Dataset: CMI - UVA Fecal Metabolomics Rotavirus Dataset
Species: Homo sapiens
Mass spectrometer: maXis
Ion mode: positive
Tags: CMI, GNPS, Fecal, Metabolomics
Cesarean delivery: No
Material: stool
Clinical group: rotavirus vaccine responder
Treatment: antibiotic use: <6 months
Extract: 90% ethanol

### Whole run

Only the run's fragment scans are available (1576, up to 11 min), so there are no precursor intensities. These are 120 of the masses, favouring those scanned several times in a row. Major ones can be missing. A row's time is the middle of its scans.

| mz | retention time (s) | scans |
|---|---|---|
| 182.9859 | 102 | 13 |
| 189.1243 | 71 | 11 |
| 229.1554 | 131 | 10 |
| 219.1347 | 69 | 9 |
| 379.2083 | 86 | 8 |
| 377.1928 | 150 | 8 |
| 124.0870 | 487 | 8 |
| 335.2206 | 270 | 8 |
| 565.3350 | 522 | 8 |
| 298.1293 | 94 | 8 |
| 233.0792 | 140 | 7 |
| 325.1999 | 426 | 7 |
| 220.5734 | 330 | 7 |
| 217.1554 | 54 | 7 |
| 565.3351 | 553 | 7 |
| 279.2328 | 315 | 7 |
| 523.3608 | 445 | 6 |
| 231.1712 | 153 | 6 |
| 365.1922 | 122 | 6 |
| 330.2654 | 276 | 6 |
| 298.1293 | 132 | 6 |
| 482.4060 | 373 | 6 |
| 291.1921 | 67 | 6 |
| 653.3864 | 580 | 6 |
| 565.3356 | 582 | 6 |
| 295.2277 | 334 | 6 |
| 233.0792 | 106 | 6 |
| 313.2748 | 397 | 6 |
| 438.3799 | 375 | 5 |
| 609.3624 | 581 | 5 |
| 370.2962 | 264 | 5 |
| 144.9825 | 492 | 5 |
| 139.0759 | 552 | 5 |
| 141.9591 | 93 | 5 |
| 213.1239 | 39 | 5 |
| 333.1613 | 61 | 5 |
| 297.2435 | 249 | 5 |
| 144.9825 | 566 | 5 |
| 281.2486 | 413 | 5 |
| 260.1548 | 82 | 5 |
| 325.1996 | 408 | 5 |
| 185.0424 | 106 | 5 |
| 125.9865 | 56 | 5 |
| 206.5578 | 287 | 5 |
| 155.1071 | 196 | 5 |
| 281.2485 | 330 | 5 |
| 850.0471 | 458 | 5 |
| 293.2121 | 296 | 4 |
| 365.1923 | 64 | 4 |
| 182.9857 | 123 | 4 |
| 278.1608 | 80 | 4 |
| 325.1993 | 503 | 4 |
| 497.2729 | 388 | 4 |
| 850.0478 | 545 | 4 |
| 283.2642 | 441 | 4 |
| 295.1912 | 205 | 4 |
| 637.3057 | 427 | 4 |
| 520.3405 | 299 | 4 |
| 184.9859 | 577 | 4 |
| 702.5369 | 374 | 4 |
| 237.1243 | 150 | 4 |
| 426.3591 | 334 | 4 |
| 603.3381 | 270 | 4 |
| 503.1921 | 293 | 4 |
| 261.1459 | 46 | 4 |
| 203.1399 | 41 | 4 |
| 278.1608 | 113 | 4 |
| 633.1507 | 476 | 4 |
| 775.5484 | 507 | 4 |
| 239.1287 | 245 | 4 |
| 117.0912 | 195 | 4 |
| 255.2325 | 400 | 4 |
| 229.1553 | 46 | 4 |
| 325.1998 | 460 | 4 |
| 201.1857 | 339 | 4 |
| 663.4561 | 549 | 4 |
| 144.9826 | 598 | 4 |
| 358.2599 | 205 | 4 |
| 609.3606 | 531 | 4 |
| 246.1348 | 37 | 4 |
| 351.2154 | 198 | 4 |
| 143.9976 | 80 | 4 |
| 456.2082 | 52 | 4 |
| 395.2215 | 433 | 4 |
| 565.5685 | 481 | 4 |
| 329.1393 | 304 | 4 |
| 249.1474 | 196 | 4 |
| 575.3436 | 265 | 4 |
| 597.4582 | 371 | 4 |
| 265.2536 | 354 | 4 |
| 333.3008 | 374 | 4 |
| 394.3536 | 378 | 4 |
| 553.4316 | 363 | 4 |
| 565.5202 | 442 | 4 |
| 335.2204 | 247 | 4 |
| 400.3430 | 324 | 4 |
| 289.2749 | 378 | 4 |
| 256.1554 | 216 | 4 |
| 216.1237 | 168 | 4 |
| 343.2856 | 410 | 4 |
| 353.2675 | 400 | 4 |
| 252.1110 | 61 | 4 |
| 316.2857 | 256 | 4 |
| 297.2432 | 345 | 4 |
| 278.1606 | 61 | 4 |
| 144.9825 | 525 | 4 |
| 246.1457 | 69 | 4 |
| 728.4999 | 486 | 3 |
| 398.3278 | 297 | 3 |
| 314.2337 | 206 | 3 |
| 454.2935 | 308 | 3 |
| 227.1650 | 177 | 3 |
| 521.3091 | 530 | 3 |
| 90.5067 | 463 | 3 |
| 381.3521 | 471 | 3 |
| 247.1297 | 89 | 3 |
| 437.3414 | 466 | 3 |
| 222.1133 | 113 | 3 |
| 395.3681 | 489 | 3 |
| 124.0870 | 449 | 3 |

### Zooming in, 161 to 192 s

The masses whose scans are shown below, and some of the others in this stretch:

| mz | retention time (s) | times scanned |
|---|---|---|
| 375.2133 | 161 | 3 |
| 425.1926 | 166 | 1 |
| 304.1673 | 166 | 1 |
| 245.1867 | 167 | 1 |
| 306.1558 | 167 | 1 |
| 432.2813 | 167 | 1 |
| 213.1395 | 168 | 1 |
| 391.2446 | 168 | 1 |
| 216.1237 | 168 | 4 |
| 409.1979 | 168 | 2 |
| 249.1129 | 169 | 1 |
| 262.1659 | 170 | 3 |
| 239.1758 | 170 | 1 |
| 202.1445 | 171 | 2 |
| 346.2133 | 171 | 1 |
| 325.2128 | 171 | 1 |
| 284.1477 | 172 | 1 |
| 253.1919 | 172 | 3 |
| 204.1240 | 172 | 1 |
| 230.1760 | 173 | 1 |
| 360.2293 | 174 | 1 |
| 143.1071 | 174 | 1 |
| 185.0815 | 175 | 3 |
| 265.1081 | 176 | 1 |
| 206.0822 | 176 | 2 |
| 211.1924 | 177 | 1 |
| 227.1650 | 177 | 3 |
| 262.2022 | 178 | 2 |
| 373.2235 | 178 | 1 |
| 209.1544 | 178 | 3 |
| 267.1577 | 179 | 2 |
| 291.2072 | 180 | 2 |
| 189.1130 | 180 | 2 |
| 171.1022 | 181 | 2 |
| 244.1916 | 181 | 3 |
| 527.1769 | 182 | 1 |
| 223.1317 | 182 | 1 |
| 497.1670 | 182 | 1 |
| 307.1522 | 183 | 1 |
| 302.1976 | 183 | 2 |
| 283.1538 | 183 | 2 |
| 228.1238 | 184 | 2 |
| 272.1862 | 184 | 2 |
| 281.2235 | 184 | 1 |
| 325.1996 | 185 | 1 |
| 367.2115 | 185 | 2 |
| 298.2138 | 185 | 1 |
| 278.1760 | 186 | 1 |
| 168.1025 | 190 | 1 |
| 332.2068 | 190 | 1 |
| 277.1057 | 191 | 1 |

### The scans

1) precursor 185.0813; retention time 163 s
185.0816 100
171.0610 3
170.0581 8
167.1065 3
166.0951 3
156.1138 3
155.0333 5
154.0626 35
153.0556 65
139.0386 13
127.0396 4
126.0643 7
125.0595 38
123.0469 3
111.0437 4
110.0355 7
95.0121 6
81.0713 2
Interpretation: Tentatively 3,4,5-Trimethoxyphenol, COc1cc(O)cc(OC)c1OC (C9H12O4, [M+H]+). Estimated probability 0.51.
Candidates for C9H12O4 [M+H]+, with the chance of each:
- 3,4,5-Trimethoxyphenol, COc1cc(O)cc(OC)c1OC 0.51
- 2,3,5-trimethoxyphenol, COc1cc(O)c(OC)c(OC)c1 0.06
- 2,4,5-trimethoxyphenol, COc1cc(OC)c(OC)cc1O 0.06
- 2,4,6-Trimethoxyphenol, COc1cc(OC)c(O)c(OC)c1 0.05
- something else 0.32
Peak formulas, by exact mass:
- 185.0816 = C9H13O4+ precursor
- 170.0581 = C8H10O4+•
- 155.0333 = C7H7O4+ (loss of C2H6)
- 154.0626 = C8H10O3+•
- 153.0556 = C8H9O3+ (loss of CH4O)
- 139.0386 = C7H7O3+ (loss of C2H6O)
- 127.0396 = C6H7O3+ (loss of C3H6O)
- 125.0595 = C7H9O2+ (loss of C2H4O2)
- 111.0437 = C6H7O2+ (loss of C3H6O2)
- 110.0355 = C6H6O2+•
- 95.0121 = C5H3O2+ (loss of C4H10O2)

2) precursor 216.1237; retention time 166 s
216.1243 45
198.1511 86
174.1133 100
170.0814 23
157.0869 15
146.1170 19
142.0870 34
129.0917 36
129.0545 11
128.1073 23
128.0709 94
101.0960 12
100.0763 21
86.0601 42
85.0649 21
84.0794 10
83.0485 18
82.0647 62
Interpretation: Composition C10H18NO4+; not identified further. Estimated probability 0.99.
Peak formulas, by exact mass:
- 216.1243 = C10H18NO4+ precursor
- 174.1133 = C8H16NO3+ (loss of C2H2O)
- 170.0814 = C8H12NO3+ (loss of C2H6O)
- 157.0869 = C8H13O3+ (loss of C2H5NO)
- 146.1170 = C7H16NO2+ (loss of C3H2O2)
- 142.0870 = C7H12NO2+ (loss of C3H6O2)
- 129.0917 = C7H13O2+ (loss of C3H5NO2)
- 129.0545 = C6H9O3+ (loss of C4H9NO)
- 128.1073 = C7H14NO+ (loss of C3H4O3)
- 128.0709 = C6H10NO2+ (loss of C4H8O2)
- 101.0960 = C6H13O+ (loss of C4H5NO3)
- 100.0763 = C5H10NO+ (loss of C5H8O3)
- 86.0601 = C4H8NO+ (loss of C6H10O3)
- 85.0649 = C5H9O+ (loss of C5H9NO3)
- 83.0485 = C5H7O+ (loss of C5H11NO3)
- 82.0647 = C5H8N+ (loss of C5H10O4)

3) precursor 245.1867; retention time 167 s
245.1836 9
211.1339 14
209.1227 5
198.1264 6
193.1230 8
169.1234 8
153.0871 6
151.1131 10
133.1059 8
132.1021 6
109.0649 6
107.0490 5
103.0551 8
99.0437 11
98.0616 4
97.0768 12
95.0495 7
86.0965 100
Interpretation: [M+H]+ of C12H24N2O3; a weak lead is Leucylleucine, CC(C)CC(N)C(=O)NC(CC(C)C)C(=O)O or something close to it. Estimated probability 0.56. Class: Carboxylic acids and derivatives.
Candidates for C12H24N2O3 [M+H]+, with the chance of each:
- Leucylleucine, CC(C)CC(N)C(=O)NC(CC(C)C)C(=O)O 0.18
- H-Leu-Ile-OH, CCC(C)C(NC(=O)C(N)CC(C)C)C(=O)O 0.05
- something else 0.77
Peak formulas, by exact mass:
- 245.1836 = C12H25N2O3+ precursor
- 169.1234 = C10H17O2+ (loss of C2H8N2O)
- 132.1021 = C6H14NO2+ (loss of C6H11NO)
- 109.0649 = C7H9O+
- 107.0490 = C7H7O+
- 103.0551 = C8H7+
- 99.0437 = C5H7O2+ (loss of C7H18N2O)
- 97.0768 = C5H9N2+ (loss of C7H16O3)
- 95.0495 = C6H7O+
- 86.0965 = C5H12N+ (loss of C7H13NO3)

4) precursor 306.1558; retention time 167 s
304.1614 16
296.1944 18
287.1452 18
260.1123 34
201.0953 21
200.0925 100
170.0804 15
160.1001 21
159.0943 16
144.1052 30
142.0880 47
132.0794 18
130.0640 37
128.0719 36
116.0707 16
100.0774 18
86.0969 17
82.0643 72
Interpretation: Ion formula probably C13H24NO7+.

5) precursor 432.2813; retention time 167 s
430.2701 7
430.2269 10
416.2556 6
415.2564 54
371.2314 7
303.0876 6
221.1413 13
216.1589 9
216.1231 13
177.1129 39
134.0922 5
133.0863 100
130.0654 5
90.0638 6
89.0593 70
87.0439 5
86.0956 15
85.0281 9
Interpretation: [M+NH4]+ of C18H38O10, probably Nonaethylene glycol, OCCOCCOCCOCCOCCOCCOCCOCCOCCO. Estimated probability 0.83.
Candidates for C18H38O10 [M+NH4]+, with the chance of each:
- Nonaethylene glycol, OCCOCCOCCOCCOCCOCCOCCOCCOCCO 0.83
- something else 0.17
Peak formulas, by exact mass:
- 221.1413 = C13H19NO2+•
- 216.1589 = C11H22NO3+
- 216.1231 = C10H18NO4+
- 177.1129 = C8H17O4+
- 133.0863 = C6H13O3+
- 89.0593 = C4H9O2+
- 87.0439 = C4H7O2+
- 85.0281 = C4H5O2+

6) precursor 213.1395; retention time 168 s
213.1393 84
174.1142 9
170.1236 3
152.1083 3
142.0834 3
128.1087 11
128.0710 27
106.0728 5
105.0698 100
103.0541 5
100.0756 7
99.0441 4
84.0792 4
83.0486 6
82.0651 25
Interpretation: Composition C14H17N2+; not identified further. Estimated probability 0.99.
Candidates for C14H17N2 [M]+, with the chance of each:
- 4-methyl-1-[(3-methylphenyl)methyl]pyridin-1-ium-2-amine, Cc1cccc(C[n+]2ccc(C)cc2N)c1 0.13
- 3-methyl-1-[(3-methylphenyl)methyl]pyridin-1-ium-2-amine, Cc1cccc(C[n+]2cccc(C)c2N)c1 0.11
- 5-methyl-1-[(3-methylphenyl)methyl]pyridin-1-ium-2-amine, Cc1cccc(C[n+]2cc(C)ccc2N)c1 0.07
- something else 0.69
Peak formulas, by exact mass:
- 213.1393 = C14H17N2+ precursor
- 105.0698 = C8H9+ (loss of C6H8N2)
- 103.0541 = C8H7+ (loss of C6H10N2)
- 82.0651 = C5H8N+ (loss of C9H9N)

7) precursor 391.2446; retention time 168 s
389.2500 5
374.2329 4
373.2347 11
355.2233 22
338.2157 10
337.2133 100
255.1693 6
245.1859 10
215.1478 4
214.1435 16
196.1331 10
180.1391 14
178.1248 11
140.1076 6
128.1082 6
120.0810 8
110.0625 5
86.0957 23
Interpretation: Ion C18H35N2O7+, likely [M+H]+ of C18H34N2O7; structure open. Estimated probability 0.94. Class: Carboxylic acids and derivatives.
Peak formulas, by exact mass:
- 373.2347 = C18H33N2O6+ (loss of H2O)
- 355.2233 = C18H31N2O5+ (loss of 2 H2O)
- 337.2133 = C18H29N2O4+ (loss of 3 H2O)
- 245.1859 = C12H25N2O3+ (loss of C6H10O4)
- 214.1435 = C11H20NO3+ (loss of C7H15NO4)
- 196.1331 = C11H18NO2+ (loss of C7H17NO5)
- 180.1391 = C11H18NO+
- 140.1076 = C8H14NO+
- 120.0810 = C8H10N+
- 86.0957 = C5H12N+

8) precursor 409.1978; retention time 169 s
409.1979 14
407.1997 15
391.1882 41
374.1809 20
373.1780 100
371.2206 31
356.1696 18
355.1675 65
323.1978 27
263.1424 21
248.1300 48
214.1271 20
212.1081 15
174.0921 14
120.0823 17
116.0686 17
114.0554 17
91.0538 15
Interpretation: Mass differences fit C3H2O3 to 323.1978. By mass alone: 114.0554 C5H8NO2+, 91.0538 C7H7+.

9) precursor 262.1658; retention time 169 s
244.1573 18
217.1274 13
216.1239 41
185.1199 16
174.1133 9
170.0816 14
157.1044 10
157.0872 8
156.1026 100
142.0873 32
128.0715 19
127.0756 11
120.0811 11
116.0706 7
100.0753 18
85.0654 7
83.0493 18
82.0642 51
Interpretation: Ion C12H24NO5+, likely [M+H]+ of C12H23NO5; structure open. Estimated probability 0.97. Class: Carboxylic acids and derivatives.
Peak formulas, by exact mass:
- 216.1239 = C10H18NO4+ (loss of C2H6O)
- 174.1133 = C8H16NO3+ (loss of C4H8O2)
- 156.1026 = C8H14NO2+ (loss of C4H10O3)
- 142.0873 = C7H12NO2+ (loss of C5H12O3)
- 128.0715 = C6H10NO2+ (loss of C6H14O3)
- 127.0756 = C7H11O2+ (loss of C5H13NO3)
- 120.0811 = C8H10N+
- 116.0706 = C5H10NO2+ (loss of C7H14O3)
- 100.0753 = C5H10NO+ (loss of C7H14O4)
- 85.0654 = C5H9O+ (loss of C7H15NO4)
- 83.0493 = C5H7O+ (loss of C7H17NO4)
- 82.0642 = C5H8N+ (loss of C7H16O5)

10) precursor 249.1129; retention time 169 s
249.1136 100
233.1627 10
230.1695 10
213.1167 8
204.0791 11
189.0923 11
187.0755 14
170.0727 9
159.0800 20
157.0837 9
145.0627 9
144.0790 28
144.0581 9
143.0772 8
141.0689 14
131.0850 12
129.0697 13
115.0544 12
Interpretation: Mass differences fit C2H4O2 to 189.0923. By mass alone: 131.0850 C10H11+, 129.0697 C10H9+, 115.0544 C9H7+.

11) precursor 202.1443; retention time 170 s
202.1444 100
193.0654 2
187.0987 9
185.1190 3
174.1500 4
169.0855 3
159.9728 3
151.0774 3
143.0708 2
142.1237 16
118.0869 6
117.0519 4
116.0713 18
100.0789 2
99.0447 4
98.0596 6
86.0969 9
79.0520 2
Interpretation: Ion C10H20NO3+, likely [M+H]+ of C10H19NO3; structure open. Estimated probability 0.82.
Peak formulas, by exact mass:
- 202.1444 = C10H20NO3+ precursor
- 174.1500 = C9H20NO2+ (loss of CO)
- 143.0708 = C7H11O3+ (loss of C3H9N)
- 142.1237 = C8H16NO+ (loss of C2H4O2)
- 118.0869 = C5H12NO2+ (loss of C5H8O)
- 116.0713 = C5H10NO2+ (loss of C5H10O)
- 99.0447 = C5H7O2+ (loss of C5H13NO)
- 98.0596 = C5H8NO+ (loss of C5H12O2)
- 86.0969 = C5H12N+ (loss of C5H8O3)

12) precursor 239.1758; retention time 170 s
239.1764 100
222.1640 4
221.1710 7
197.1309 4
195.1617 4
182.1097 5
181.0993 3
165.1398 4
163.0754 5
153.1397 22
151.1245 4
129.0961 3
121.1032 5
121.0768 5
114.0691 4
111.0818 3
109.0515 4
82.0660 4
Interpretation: Ion formula probably C13H23N2O2+. A better scan would help confirm this.

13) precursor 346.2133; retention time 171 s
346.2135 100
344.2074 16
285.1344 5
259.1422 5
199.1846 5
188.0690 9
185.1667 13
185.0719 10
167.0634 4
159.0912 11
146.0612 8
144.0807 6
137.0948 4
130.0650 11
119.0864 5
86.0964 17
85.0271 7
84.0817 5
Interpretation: Ion formula probably C19H28N3O3+.

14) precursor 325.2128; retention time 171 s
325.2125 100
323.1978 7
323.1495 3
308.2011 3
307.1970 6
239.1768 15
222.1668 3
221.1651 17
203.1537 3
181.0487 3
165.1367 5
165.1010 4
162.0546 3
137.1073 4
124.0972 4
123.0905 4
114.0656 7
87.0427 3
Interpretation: Ion C17H29N2O4+, likely [M+H]+ of C17H28N2O4; structure open.

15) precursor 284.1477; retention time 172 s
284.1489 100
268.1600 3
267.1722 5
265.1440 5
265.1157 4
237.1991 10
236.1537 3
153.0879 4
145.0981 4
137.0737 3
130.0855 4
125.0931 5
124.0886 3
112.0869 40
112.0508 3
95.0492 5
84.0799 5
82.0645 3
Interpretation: Elutes with scan 9, and together they fit one molecule, C12H23NO5, as [M+H]+ there and [M+Na]+ here. Going by this scan only: By mass alone: 112.0869 C5H10N3+, 112.0508 C4H6N3O+, 95.0492 C6H7O+, 82.0645 C5H8N+.

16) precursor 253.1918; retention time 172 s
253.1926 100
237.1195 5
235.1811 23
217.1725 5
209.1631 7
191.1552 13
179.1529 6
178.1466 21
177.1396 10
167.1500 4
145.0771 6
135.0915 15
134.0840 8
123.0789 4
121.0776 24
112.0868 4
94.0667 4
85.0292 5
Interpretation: Ion formula probably C14H25N2O2+.

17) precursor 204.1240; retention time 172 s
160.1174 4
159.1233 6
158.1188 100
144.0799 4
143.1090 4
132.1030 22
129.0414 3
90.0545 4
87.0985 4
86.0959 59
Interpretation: Composition C9H18NO4+; not identified further. A better scan would help confirm this.

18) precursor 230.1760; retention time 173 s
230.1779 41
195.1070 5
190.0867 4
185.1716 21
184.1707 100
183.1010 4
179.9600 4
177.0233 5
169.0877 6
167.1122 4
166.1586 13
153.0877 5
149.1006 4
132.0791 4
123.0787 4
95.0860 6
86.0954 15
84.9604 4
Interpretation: Ion C12H24NO3+, likely [M+H]+ of C12H23NO3; structure open. Estimated probability 0.82. Class: Carboxylic acids and derivatives.
Peak formulas, by exact mass:
- 230.1779 = C12H24NO3+ precursor
- 184.1707 = C11H22NO+ (loss of CH2O2)
- 166.1586 = C11H20N+ (loss of CH2O2 + H2O)
- 95.0860 = C7H11+ (loss of C5H13NO3)

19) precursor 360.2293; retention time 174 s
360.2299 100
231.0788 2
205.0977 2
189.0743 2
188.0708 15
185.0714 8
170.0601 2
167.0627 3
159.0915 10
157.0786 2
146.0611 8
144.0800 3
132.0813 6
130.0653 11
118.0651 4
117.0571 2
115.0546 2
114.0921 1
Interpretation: Candidate ion formulas, none certain: C20H30N3O3+, score 0.26. By mass alone: 159.0915 C10H11N2+, 132.0813 C9H10N+, 130.0653 C9H8N+, 118.0651 C8H8N+, 115.0546 C9H7+, 114.0921 C6H12NO+.

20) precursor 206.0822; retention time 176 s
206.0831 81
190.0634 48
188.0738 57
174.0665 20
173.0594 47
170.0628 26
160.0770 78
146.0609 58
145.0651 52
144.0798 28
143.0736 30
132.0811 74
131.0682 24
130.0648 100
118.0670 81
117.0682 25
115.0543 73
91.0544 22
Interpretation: Mass differences fit CH2O2 to 160.0770, C2H4O2 to 146.0609, C2H2O3 to 132.0811. By mass alone: 132.0811 C9H10N+, 130.0648 C9H8N+, 115.0543 C9H7+, 91.0544 C7H7+.

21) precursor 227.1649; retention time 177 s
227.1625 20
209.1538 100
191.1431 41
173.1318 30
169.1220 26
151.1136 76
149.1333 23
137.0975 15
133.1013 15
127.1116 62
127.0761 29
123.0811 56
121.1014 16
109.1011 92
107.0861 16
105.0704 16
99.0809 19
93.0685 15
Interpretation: Ion C13H23O3+, likely [M+H]+ of C13H22O3; structure open. Estimated probability 0.90.
Candidates for C13H22O3 [M+H]+, with the chance of each:
- 6,6-dimethyl-2,5,10-undecanetrione, CC(=O)CCCC(C)(C)C(=O)CCC(C)=O 0.19
- something else 0.81
Peak formulas, by exact mass:
- 227.1625 = C13H23O3+ precursor
- 209.1538 = C13H21O2+ (loss of H2O)
- 191.1431 = C13H19O+ (loss of 2 H2O)
- 173.1318 = C13H17+ (loss of 3 H2O)
- 169.1220 = C10H17O2+ (loss of C3H6O)
- 149.1333 = C11H17+ (loss of C2H6O3)
- 133.1013 = C10H13+
- 127.1116 = C8H15O+ (loss of C5H8O2)
- 127.0761 = C7H11O2+ (loss of C6H12O)
- 123.0811 = C8H11O+ (loss of C5H12O2)
- 121.1014 = C9H13+ (loss of C4H10O3)
- 109.1011 = C8H13+ (loss of C5H10O3)
- 107.0861 = C8H11+ (loss of C5H12O3)
- 105.0704 = C8H9+
- 99.0809 = C6H11O+ (loss of C7H12O2)

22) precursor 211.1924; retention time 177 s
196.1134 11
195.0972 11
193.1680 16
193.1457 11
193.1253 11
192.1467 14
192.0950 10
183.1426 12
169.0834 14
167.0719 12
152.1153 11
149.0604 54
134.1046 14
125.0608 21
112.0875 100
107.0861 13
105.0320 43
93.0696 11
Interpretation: Unknown.

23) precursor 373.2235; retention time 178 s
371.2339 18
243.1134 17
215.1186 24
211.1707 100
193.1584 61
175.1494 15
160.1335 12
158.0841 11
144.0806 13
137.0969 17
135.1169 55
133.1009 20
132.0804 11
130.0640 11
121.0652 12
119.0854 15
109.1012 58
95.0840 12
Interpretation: Ion C19H33O7+, likely [M+H]+ of C19H32O7; structure open.

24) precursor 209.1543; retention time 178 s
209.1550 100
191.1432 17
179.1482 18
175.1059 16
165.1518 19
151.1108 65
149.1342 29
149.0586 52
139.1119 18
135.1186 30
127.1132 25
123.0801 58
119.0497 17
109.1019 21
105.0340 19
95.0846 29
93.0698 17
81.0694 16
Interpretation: Appears at about the same time as scan 21, and the two masses fit one molecule, C13H22O3, as [M+H]+ there and [M+H-H2O]+ here. Without that clue: Mass differences fit H2O to 191.1432. By mass alone: 139.1119 C9H15O+, 109.1019 C8H13+, 93.0698 C7H9+, 81.0694 C6H9+.

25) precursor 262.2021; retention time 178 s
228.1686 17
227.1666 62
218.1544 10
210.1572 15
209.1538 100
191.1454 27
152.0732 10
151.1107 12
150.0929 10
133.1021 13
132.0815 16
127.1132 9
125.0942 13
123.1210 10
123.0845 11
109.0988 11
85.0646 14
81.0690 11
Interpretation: Composition C13H28NO4+; not identified further.

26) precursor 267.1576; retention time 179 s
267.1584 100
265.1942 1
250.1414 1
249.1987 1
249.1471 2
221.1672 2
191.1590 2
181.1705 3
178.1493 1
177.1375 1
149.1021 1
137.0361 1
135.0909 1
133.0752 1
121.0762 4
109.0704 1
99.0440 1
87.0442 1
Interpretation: Mass differences fit H2O to 249.1471. By mass alone: 121.0762 C7H9N2+, 99.0440 C5H7O2+, 87.0442 C4H7O2+.

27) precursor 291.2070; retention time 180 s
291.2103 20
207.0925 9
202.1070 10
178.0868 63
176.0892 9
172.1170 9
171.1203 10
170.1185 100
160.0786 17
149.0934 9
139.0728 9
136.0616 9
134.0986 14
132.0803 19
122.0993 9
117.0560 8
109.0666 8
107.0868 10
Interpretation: Ion C17H27N2O2+, likely [M+H]+ of C17H26N2O2; structure open. Estimated probability 0.80.
Peak formulas, by exact mass:
- 291.2103 = C17H27N2O2+ precursor
- 178.0868 = C10H12NO2+ (loss of C7H15N)
- 170.1185 = C9H16NO2+ (loss of C8H11N)
- 132.0803 = C9H10N+ (loss of C8H17NO2)

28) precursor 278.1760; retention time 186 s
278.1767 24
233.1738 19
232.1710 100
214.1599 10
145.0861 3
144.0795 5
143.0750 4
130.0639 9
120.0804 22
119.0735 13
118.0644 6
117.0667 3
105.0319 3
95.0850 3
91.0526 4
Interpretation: Ion C16H24NO3+, likely [M+H]+ of C16H23NO3; structure open.

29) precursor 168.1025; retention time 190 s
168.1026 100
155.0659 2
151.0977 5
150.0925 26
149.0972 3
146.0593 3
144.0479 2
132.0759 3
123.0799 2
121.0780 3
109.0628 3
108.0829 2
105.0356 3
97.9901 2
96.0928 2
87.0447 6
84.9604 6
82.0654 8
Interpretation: Composition C9H14NO2+; not identified further. Estimated probability 0.99.
Candidates for C9H13NO2 [M+H]+, with the chance of each:
- Metaraminol, CC(N)C(O)c1cccc(O)c1 0.08
- Ecgonidine, CN1C2CC=C(C(=O)O)C1CC2 0.05
- something else 0.87
Peak formulas, by exact mass:
- 168.1026 = C9H14NO2+ precursor
- 150.0925 = C9H12NO+ (loss of H2O)
- 123.0799 = C8H11O+ (loss of CH3NO)
- 87.0447 = C4H7O2+ (loss of C5H7N)
- 82.0654 = C5H8N+ (loss of C4H6O2)

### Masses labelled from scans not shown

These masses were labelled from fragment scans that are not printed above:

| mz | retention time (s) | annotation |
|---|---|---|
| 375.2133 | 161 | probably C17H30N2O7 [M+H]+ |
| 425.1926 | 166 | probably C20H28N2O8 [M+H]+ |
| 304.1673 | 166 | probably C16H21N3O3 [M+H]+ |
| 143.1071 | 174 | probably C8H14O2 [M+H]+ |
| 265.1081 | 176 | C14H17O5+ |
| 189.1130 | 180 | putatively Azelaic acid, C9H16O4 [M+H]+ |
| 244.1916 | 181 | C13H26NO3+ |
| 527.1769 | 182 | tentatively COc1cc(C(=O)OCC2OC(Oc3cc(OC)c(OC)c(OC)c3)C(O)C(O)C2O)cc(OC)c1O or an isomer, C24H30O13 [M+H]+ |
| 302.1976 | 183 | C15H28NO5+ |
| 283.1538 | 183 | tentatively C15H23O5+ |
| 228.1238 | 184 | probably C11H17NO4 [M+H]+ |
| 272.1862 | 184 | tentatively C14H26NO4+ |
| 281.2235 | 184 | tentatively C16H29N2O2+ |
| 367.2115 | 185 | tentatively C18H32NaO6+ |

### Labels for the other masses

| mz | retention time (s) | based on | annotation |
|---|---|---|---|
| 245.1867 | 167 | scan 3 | tentatively Leucylleucine or an isomer, C12H24N2O3 [M+H]+ |
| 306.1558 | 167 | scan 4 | tentatively C13H24NO7+ |
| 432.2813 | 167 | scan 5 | likely Nonaethylene glycol, C18H38O10 [M+NH4]+, usually a lab contaminant |
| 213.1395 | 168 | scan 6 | C14H17N2+ |
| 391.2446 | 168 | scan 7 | probably C18H34N2O7 [M+H]+ |
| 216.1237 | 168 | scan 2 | C10H18NO4+ |
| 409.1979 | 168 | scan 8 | unassigned |
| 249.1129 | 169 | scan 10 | unassigned |
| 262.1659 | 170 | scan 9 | probably C12H23NO5 [M+H]+ |
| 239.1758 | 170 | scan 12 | tentatively C13H23N2O2+ |
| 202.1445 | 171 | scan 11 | probably C10H19NO3 [M+H]+ |
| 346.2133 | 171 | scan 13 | tentatively C19H28N3O3+ |
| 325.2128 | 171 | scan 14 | probably C17H28N2O4 [M+H]+ |
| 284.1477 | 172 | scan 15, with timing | probably [M+Na]+ of the molecule that gives 262.1659 (C12H23NO5) |
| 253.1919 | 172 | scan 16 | tentatively C14H25N2O2+ |
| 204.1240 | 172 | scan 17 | probably C9H18NO4+ |
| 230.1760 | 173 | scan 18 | probably C12H23NO3 [M+H]+ |
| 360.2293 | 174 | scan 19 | unassigned |
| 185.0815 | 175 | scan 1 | tentatively 3,4,5-Trimethoxyphenol, C9H12O4 [M+H]+ |
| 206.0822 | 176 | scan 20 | unassigned |
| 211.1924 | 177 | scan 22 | unassigned |
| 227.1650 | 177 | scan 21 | probably C13H22O3 [M+H]+ |
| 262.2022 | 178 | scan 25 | probably C13H28NO4+ |
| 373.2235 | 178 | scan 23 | probably C19H32O7 [M+H]+ |
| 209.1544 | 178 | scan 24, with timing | probably [M+H-H2O]+ of the molecule that gives 227.1650 (C13H22O3) |
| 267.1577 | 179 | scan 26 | unassigned |
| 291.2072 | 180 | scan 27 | probably C17H26N2O2 [M+H]+ |
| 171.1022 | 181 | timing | probably [M+H-H2O]+ of the molecule that gives 189.1130 (putatively Azelaic acid) |
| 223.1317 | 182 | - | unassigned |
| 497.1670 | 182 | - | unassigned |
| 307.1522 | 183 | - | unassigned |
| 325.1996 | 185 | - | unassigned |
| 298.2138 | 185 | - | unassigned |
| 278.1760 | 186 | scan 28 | probably C16H23NO3 [M+H]+ |
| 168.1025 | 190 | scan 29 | C9H14NO2+ |
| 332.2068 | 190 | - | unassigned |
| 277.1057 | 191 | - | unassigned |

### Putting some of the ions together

- At 170 s, 2 masses probably come from one molecule, C12H23NO5: 262.1659 [M+H]+ and 284.1477 [M+Na]+.
- At 177 s, 2 masses probably come from one molecule, C13H22O3: 227.1650 [M+H]+ and 209.1544 [M+H-H2O]+.
- At 180 s, 2 masses probably come from one molecule, putatively Azelaic acid (C9H16O4): 189.1130 [M+H]+ and 171.1022 [M+H-H2O]+.